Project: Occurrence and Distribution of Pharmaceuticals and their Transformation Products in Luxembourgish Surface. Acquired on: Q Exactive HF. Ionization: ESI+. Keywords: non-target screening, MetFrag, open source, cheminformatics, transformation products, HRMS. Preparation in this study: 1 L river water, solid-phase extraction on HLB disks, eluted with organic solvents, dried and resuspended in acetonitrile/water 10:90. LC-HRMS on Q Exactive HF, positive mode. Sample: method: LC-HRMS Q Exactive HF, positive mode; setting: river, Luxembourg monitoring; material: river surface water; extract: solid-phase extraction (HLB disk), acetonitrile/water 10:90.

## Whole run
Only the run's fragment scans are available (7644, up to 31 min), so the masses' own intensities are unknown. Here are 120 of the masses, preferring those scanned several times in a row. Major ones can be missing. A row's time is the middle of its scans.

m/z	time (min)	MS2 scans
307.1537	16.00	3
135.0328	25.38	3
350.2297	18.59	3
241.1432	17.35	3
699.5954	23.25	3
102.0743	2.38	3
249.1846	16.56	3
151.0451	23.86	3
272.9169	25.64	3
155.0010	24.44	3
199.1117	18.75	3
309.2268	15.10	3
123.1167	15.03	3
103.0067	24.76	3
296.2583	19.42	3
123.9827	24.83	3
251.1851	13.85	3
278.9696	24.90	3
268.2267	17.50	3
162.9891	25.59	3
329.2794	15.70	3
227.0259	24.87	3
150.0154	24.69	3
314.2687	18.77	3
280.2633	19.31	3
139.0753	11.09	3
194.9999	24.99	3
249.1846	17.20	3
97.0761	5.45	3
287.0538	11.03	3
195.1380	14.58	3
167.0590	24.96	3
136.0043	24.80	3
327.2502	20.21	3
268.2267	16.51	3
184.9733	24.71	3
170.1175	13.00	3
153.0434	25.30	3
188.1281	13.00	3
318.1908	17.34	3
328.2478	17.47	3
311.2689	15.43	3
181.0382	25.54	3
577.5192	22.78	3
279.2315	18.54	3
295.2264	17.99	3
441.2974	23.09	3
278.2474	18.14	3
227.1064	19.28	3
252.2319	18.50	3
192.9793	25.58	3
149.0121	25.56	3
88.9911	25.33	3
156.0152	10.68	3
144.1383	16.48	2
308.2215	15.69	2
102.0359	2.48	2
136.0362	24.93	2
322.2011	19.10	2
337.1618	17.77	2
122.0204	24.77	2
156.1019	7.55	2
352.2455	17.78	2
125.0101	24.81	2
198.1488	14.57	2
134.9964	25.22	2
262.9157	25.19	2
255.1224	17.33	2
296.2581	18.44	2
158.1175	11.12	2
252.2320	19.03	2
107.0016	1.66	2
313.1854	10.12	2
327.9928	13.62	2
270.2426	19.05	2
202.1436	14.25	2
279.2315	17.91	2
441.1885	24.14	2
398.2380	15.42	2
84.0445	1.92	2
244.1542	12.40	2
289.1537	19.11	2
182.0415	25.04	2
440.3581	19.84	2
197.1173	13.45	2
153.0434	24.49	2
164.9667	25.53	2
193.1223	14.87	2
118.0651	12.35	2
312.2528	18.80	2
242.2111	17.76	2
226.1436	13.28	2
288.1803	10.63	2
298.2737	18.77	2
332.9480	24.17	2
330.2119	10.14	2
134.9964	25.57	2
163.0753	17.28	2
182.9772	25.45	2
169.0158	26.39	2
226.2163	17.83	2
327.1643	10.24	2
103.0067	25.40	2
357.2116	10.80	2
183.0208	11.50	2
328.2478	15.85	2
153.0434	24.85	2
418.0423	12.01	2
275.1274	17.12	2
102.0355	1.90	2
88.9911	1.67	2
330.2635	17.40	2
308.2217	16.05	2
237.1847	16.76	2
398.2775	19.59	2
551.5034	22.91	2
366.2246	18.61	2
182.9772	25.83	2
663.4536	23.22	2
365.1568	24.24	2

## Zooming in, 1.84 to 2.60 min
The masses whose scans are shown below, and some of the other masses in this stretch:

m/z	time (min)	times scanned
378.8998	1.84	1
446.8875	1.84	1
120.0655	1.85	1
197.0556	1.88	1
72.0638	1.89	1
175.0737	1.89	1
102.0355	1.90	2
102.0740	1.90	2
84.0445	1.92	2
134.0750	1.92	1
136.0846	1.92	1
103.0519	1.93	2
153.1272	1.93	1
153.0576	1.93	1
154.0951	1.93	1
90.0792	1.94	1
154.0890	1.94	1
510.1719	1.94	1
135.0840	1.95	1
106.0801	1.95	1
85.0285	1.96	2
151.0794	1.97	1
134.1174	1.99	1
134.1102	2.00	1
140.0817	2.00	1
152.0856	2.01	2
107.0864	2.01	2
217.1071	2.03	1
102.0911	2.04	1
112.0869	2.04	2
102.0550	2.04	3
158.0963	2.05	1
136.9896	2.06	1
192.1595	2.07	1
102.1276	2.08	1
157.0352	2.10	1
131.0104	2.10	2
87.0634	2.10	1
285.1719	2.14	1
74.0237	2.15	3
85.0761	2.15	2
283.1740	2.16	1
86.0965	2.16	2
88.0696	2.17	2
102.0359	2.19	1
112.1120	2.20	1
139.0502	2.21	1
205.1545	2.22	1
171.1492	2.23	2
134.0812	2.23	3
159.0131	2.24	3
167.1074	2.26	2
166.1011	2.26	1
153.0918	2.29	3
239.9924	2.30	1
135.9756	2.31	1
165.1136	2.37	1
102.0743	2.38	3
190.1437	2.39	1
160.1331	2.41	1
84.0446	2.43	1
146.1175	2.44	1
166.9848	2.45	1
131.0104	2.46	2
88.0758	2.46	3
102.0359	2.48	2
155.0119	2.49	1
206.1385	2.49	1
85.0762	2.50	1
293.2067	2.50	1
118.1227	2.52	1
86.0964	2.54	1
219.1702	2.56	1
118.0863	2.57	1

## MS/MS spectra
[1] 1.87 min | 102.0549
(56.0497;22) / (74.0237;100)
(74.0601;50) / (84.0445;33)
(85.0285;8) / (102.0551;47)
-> Likely Homoserine lactone, NC1CCOC1=O or a close isomer (C4H7NO2, [M+H]+). Class: Carboxylic acids and derivatives.
Fragment ions:
  m/z 56.0497 C3H6N+ (loss of CH2O2)
  m/z 74.0237 C2H4NO2+ (loss of C2H4)
  m/z 74.0601 C3H8NO+ (loss of CO)
  m/z 84.0445 C4H6NO+ (loss of H2O)
  m/z 85.0285 C4H5O2+ (loss of NH3)
  m/z 102.0551 C4H8NO2+ (precursor)
Chance of each structure for C4H7NO2 [M+H]+:
  Homoserine lactone, NC1CCOC1=O 0.38
  not listed 0.62

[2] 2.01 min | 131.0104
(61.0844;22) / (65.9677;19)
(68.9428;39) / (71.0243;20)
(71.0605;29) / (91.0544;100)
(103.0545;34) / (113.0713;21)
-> Fragments with one fitting formula: 71.0243 C2H3N2O+. No confident formula. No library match.

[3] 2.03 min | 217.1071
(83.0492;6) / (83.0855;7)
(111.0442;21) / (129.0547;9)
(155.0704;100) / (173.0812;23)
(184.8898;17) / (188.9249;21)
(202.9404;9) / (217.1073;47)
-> Ion C10H17O5+, likely [M+H]+ of C10H16O5; structure open.
Fragment ions:
  m/z 83.0492 C5H7O+ (loss of C5H10O4)
  m/z 83.0855 C6H11+ (loss of C4H6O5)
  m/z 111.0442 C6H7O2+ (loss of C4H10O3)
  m/z 129.0547 C6H9O3+ (loss of C4H8O2)
  m/z 155.0704 C8H11O3+ (loss of C2H6O2)
  m/z 173.0812 C8H13O4+ (loss of C2H4O)
  m/z 217.1073 C10H17O5+ (precursor)
Chance of each structure:
  Lactone G (AA-DEG), O=C1CCCCC(=O)OCCOCCO1 as [M+H]+ 0.21
  bis(2-hydroxyethyl) hexanedioate, O=C(CCCCC(=O)OCCO)OCCO as [M+H-H2O]+ 0.06
  not listed 0.73

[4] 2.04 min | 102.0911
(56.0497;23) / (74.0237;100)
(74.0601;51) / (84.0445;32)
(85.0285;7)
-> The ion is C5H12NO+. Some main peaks are unassigned, so the spectrum may be mixed.

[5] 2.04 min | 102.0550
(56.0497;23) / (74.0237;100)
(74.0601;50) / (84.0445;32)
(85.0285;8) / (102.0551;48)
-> [M+H]+ of C4H7NO2, probably Homoserine lactone, NC1CCOC1=O.
Fragment ions:
  m/z 56.0497 C3H6N+ (loss of CH2O2)
  m/z 74.0237 C2H4NO2+ (loss of C2H4)
  m/z 74.0601 C3H8NO+ (loss of CO)
  m/z 84.0445 C4H6NO+ (loss of H2O)
  m/z 85.0285 C4H5O2+ (loss of NH3)
  m/z 102.0551 C4H8NO2+ (precursor)
Chance of each structure for C4H7NO2 [M+H]+:
  Homoserine lactone, NC1CCOC1=O 0.76
  not listed 0.24

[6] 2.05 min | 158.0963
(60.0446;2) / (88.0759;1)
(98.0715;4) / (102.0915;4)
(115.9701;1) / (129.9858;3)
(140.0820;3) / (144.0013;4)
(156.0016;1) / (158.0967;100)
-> Tentative composition C11H12N+.

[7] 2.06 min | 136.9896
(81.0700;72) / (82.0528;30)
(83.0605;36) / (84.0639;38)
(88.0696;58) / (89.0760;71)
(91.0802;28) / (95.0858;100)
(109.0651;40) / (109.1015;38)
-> No confident formula. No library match.

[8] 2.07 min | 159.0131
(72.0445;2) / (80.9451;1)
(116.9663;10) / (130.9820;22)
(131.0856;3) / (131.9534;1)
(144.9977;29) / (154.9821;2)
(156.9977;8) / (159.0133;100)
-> Precursor loses C2H4 to 130.9820, C3H6 to 116.9663. No confident formula. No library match.

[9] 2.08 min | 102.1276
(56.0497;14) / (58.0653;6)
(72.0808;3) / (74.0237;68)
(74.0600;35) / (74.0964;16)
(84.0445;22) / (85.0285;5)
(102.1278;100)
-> Ion C6H16N+, likely [M+H]+ of C6H15N; structure open.

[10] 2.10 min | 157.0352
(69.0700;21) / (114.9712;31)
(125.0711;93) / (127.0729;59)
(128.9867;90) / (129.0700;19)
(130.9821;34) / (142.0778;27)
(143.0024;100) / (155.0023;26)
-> Tentative composition C4H13O2S2+. Another ion of the same compound would help confirm this.

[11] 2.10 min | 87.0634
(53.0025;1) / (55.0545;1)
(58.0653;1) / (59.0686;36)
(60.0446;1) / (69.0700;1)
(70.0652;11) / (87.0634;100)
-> The ion is C4H8NO+. The selected precursor is its M+1 isotope peak.

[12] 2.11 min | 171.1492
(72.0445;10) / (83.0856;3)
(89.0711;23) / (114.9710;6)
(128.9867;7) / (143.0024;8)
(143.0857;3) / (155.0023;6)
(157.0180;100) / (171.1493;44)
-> Tentative composition C9H19N2O+. Some main peaks are unassigned, so the spectrum may be mixed.

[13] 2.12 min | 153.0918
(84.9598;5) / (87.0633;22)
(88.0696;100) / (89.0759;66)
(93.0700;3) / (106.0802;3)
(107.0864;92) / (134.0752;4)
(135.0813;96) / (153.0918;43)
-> Tentative composition C9H13O2+. This scan alone may not settle the call.

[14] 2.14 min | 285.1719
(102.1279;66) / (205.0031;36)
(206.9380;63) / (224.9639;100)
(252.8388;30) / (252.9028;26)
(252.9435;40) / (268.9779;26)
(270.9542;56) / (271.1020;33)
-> Fragments with one fitting formula: 102.1279 C6H16N+. No confident formula. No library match.

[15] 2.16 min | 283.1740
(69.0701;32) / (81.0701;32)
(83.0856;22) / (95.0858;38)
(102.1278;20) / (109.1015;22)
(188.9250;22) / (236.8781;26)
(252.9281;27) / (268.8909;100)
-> Fragments with one fitting formula: 109.1015 C8H13+, 102.1278 C6H16N+, 95.0858 C7H11+, 83.0856 C6H11+, 81.0701 C6H9+, 69.0701 C5H9+. No confident formula. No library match.

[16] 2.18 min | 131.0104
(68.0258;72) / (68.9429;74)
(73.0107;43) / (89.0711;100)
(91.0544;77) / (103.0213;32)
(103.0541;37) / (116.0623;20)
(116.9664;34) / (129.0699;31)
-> No confident formula. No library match.

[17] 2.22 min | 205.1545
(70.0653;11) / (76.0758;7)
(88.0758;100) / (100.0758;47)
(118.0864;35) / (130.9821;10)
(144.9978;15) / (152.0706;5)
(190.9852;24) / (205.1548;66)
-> Ion C9H21N2O3+, likely [M+H]+ of C9H20N2O3; structure open. Class: Carboxylic acids and derivatives.
Fragment ions:
  m/z 70.0653 C4H8N+ (loss of C5H13NO3)
  m/z 76.0758 C3H10NO+ (loss of C6H11NO2)
  m/z 88.0758 C4H10NO+ (loss of C5H11NO2)
  m/z 100.0758 C5H10NO+ (loss of C4H11NO2)
  m/z 118.0864 C5H12NO2+ (loss of C4H9NO)
  m/z 205.1548 C9H21N2O3+ (precursor)

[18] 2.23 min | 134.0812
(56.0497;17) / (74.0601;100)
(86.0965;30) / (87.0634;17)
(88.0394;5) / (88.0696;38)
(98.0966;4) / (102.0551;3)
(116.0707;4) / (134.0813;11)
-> Ion C5H12NO3+, likely [M+H]+ of C5H11NO3; structure open. Class: Carboxylic acids and derivatives.
Fragment ions:
  m/z 56.0497 C3H6N+ (loss of C2H6O3)
  m/z 74.0601 C3H8NO+ (loss of C2H4O2)
  m/z 88.0394 C3H6NO2+ (loss of C2H6O)
  m/z 116.0707 C5H10NO2+ (loss of H2O)
  m/z 134.0813 C5H12NO3+ (precursor)
Chance of each structure for C5H11NO3 [M+H]+:
  methyl (2S,3S)-2-amino-3-hydroxybutanoate, COC(=O)C(N)C(C)O 0.14
  methyl (2S)-2-amino-4-hydroxybutanoate, COC(=O)C(N)CCO (in silico) 0.03
  not listed 0.83

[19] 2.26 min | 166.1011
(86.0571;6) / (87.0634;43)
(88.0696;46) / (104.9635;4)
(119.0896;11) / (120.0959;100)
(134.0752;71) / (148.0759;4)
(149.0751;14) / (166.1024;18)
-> Precursor loses NH3 to 149.0751, CH4O to 134.0752, CH2O2 to 120.0959. No confident formula. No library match.

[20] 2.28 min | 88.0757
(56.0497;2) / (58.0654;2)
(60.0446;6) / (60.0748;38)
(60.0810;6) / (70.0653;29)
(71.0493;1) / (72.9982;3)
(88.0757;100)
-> Precursor loses H2O to 70.0653, CO to 60.0810, C2H4 to 60.0446. Fragments with one fitting formula: 70.0653 C4H8N+, 60.0810 C3H10N+, 60.0446 C2H6NO+, 58.0654 C3H8N+, 56.0497 C3H6N+. Often a marker: 70.0653 (proline immonium); isomers are possible. No confident formula. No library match.

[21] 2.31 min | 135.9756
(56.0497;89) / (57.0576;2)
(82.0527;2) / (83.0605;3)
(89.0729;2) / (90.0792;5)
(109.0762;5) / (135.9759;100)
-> The ion is C3H7BrN+.
Fragment ions:
  m/z 56.0497 C3H6N+ (loss of HBr)
  m/z 135.9759 C3H7BrN+ (precursor)

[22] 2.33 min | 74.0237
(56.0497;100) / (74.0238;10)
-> The ion is C2H4NO2+. May be an in-source fragment. Some main peaks are unassigned, so the spectrum may be mixed.

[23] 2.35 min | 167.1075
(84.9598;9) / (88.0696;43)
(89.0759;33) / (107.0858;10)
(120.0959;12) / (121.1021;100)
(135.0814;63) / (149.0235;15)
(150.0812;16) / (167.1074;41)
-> Ion C10H15O2+, likely [M+H]+ of C10H14O2; structure open.
Fragment ions:
  m/z 107.0858 C8H11+ (loss of C2H4O2)
  m/z 121.1021 C9H13+ (loss of CH2O2)
  m/z 135.0814 C9H11O+ (loss of CH4O)
  m/z 167.1074 C10H15O2+ (precursor)

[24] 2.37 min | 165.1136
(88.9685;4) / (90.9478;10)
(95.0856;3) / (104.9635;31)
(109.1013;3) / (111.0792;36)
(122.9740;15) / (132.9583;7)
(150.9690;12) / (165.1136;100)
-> Tentative composition C8H13N4+. Another ion of the same compound would help confirm this.

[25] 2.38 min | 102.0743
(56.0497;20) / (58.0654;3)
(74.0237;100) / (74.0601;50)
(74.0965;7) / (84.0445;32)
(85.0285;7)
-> Tentative composition C4H9N2O+. The selected precursor is its M+1 isotope peak.

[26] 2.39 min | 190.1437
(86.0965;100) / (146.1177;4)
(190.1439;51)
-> Ion C9H20NO3+, likely [M+H]+ of C9H19NO3; structure open.
Fragment ions:
  m/z 86.0965 C5H12N+ (loss of C4H8O3)
  m/z 190.1439 C9H20NO3+ (precursor)

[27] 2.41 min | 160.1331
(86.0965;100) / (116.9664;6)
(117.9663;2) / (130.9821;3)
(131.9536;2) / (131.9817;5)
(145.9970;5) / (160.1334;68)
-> The ion is C8H18NO2+.
Fragment ions:
  m/z 86.0965 C5H12N+ (loss of C3H6O2)
  m/z 160.1334 C8H18NO2+ (precursor)

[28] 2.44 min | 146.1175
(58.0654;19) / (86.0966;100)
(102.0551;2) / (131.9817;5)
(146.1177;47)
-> The ion is C7H16NO2+.
Fragment ions:
  m/z 58.0654 C3H8N+ (loss of C4H8O2)
  m/z 86.0966 C5H12N+ (loss of C2H4O2)
  m/z 146.1177 C7H16NO2+ (precursor)

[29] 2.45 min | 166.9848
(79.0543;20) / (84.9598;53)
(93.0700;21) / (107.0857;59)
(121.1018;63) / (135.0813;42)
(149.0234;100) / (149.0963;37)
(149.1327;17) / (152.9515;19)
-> No confident formula. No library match.

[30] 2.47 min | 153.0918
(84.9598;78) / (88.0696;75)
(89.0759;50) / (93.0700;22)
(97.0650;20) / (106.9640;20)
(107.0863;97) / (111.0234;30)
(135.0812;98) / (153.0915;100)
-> Precursor loses H2O to 135.0812, CH2O2 to 107.0863, C2H4O2 to 93.0700, CH2O2 + H2O to 89.0759. Fragments with one fitting formula: 135.0812 C9H11O+, 107.0863 C8H11+, 97.0650 C6H9O+, 93.0700 C7H9+. No confident formula. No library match.

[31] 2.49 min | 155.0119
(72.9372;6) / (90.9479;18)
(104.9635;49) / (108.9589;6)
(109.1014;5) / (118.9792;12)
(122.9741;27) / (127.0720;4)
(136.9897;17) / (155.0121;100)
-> Probably not a sample metabolite as such: iron adduct ion, FeCH11N2O3+.

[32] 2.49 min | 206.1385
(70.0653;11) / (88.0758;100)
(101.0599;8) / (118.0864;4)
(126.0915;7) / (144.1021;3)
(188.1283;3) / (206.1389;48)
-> The ion is C9H20NO4+.
Fragment ions:
  m/z 70.0653 C4H8N+ (loss of C5H12O4)
  m/z 88.0758 C4H10NO+ (loss of C5H10O3)
  m/z 101.0599 C5H9O2+ (loss of C4H11NO2)
  m/z 118.0864 C5H12NO2+ (loss of C4H8O2)
  m/z 126.0915 C7H12NO+
  m/z 206.1389 C9H20NO4+ (precursor)

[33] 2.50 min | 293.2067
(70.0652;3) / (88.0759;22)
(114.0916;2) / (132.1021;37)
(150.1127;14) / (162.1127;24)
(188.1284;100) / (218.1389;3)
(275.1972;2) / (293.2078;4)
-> Formula only (level 4): C13H28N2O5, [M+H]+.
Fragment ions:
  m/z 88.0759 C4H10NO+
  m/z 132.1021 C6H14NO2+ (loss of C7H15NO3)
  m/z 150.1127 C6H16NO3+ (loss of C7H13NO2)
  m/z 162.1127 C7H16NO3+ (loss of C6H13NO2)
  m/z 188.1284 C9H18NO3+ (loss of C4H11NO2)
  m/z 293.2078 C13H29N2O5+ (precursor)

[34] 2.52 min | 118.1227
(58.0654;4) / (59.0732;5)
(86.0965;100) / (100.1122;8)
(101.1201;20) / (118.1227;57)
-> The ion is C6H16NO+.
Fragment ions:
  m/z 58.0654 C3H8N+ (loss of C3H8O)
  m/z 86.0965 C5H12N+ (loss of CH4O)
  m/z 100.1122 C6H14N+ (loss of H2O)
  m/z 118.1227 C6H16NO+ (precursor)
Chance of each structure for C6H15NO [M+H]+:
  N,N-diethylethanamine oxide, CC[N+]([O-])(CC)CC 0.11
  not listed 0.89

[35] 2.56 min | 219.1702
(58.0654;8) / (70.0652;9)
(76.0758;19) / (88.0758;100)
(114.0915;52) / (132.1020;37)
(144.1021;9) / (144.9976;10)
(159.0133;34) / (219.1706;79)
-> Ion C10H23N2O3+, likely [M+H]+ of C10H22N2O3; structure open.
Fragment ions:
  m/z 58.0654 C3H8N+ (loss of C7H15NO3)
  m/z 70.0652 C4H8N+ (loss of C6H15NO3)
  m/z 76.0758 C3H10NO+ (loss of C7H13NO2)
  m/z 88.0758 C4H10NO+ (loss of C6H13NO2)
  m/z 114.0915 C6H12NO+ (loss of C4H11NO2)
  m/z 132.1020 C6H14NO2+ (loss of C4H9NO)
  m/z 144.1021 C7H14NO2+ (loss of C3H9NO)
  m/z 219.1706 C10H23N2O3+ (precursor)

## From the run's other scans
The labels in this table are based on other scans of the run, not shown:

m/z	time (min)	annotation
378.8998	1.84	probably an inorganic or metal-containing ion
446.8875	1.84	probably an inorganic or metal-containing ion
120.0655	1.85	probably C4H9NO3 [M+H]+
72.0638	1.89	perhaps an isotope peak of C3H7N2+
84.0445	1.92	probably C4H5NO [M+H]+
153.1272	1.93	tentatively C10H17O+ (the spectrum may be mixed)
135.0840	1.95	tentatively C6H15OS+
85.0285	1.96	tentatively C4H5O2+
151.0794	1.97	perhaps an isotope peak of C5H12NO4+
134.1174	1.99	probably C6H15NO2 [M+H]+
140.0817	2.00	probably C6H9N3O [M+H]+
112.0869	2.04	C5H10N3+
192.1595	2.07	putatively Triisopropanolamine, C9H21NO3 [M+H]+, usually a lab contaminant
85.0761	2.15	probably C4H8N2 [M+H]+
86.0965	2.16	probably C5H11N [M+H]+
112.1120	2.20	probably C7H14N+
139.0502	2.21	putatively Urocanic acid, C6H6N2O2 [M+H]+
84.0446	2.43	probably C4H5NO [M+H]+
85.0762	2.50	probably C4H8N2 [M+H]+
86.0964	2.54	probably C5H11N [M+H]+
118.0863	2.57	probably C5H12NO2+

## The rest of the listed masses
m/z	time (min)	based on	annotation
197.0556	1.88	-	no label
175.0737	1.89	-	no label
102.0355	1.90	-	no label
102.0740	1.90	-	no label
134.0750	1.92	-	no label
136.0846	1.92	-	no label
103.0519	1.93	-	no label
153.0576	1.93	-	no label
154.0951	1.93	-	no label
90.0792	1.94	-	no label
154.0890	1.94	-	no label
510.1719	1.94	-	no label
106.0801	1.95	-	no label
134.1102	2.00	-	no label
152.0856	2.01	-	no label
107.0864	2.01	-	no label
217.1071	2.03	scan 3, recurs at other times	probably C10H16O5 [M+H]+ (perhaps background, or a peak's tail)
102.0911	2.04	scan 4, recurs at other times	probably C5H12NO+ (the spectrum may be mixed) (perhaps background, or a peak's tail)
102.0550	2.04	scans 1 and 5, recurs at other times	likely Homoserine lactone or an isomer, C4H7NO2 [M+H]+ (perhaps background, or a peak's tail)
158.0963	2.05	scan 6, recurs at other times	tentatively C11H12N+ (perhaps background, or a peak's tail)
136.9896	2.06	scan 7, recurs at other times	no label (perhaps background, or a peak's tail)
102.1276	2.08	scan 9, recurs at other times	probably C6H15N [M+H]+ (perhaps background, or a peak's tail)
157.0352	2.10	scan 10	tentatively C4H13O2S2+
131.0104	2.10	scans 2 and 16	no label
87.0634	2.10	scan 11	perhaps an isotope peak of C4H8NO+
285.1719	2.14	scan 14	no label
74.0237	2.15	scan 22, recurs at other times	probably C2H4NO2+ (the spectrum may be mixed) (perhaps background, or a peak's tail)
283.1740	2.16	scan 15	no label
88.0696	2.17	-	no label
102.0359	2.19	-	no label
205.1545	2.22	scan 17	probably C9H20N2O3 [M+H]+
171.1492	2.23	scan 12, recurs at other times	tentatively C9H19N2O+ (the spectrum may be mixed) (perhaps background, or a peak's tail)
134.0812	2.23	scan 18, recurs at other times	probably C5H11NO3 [M+H]+ (perhaps background, or a peak's tail)
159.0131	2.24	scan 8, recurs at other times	no label (perhaps background, or a peak's tail)
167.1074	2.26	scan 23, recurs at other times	probably C10H14O2 [M+H]+ (perhaps background, or a peak's tail)
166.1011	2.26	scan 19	no label
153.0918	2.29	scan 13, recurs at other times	tentatively C9H13O2+ (perhaps background, or a peak's tail)
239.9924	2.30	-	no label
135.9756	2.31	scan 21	C3H7BrN+
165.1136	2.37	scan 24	tentatively C8H13N4+
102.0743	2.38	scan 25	perhaps an isotope peak of C4H9N2O+
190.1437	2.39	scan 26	probably C9H19NO3 [M+H]+
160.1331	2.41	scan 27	C8H18NO2+
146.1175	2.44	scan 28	C7H16NO2+
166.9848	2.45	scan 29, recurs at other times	no label (perhaps background, or a peak's tail)
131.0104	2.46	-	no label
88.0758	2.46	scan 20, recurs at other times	no label (perhaps background, or a peak's tail)
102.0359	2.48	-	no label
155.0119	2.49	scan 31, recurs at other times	probably an iron adduct ion (perhaps background, or a peak's tail)
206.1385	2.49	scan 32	C9H20NO4+
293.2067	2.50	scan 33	probably C13H28N2O5 [M+H]+
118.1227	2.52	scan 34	C6H16NO+
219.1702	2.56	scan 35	probably C10H22N2O3 [M+H]+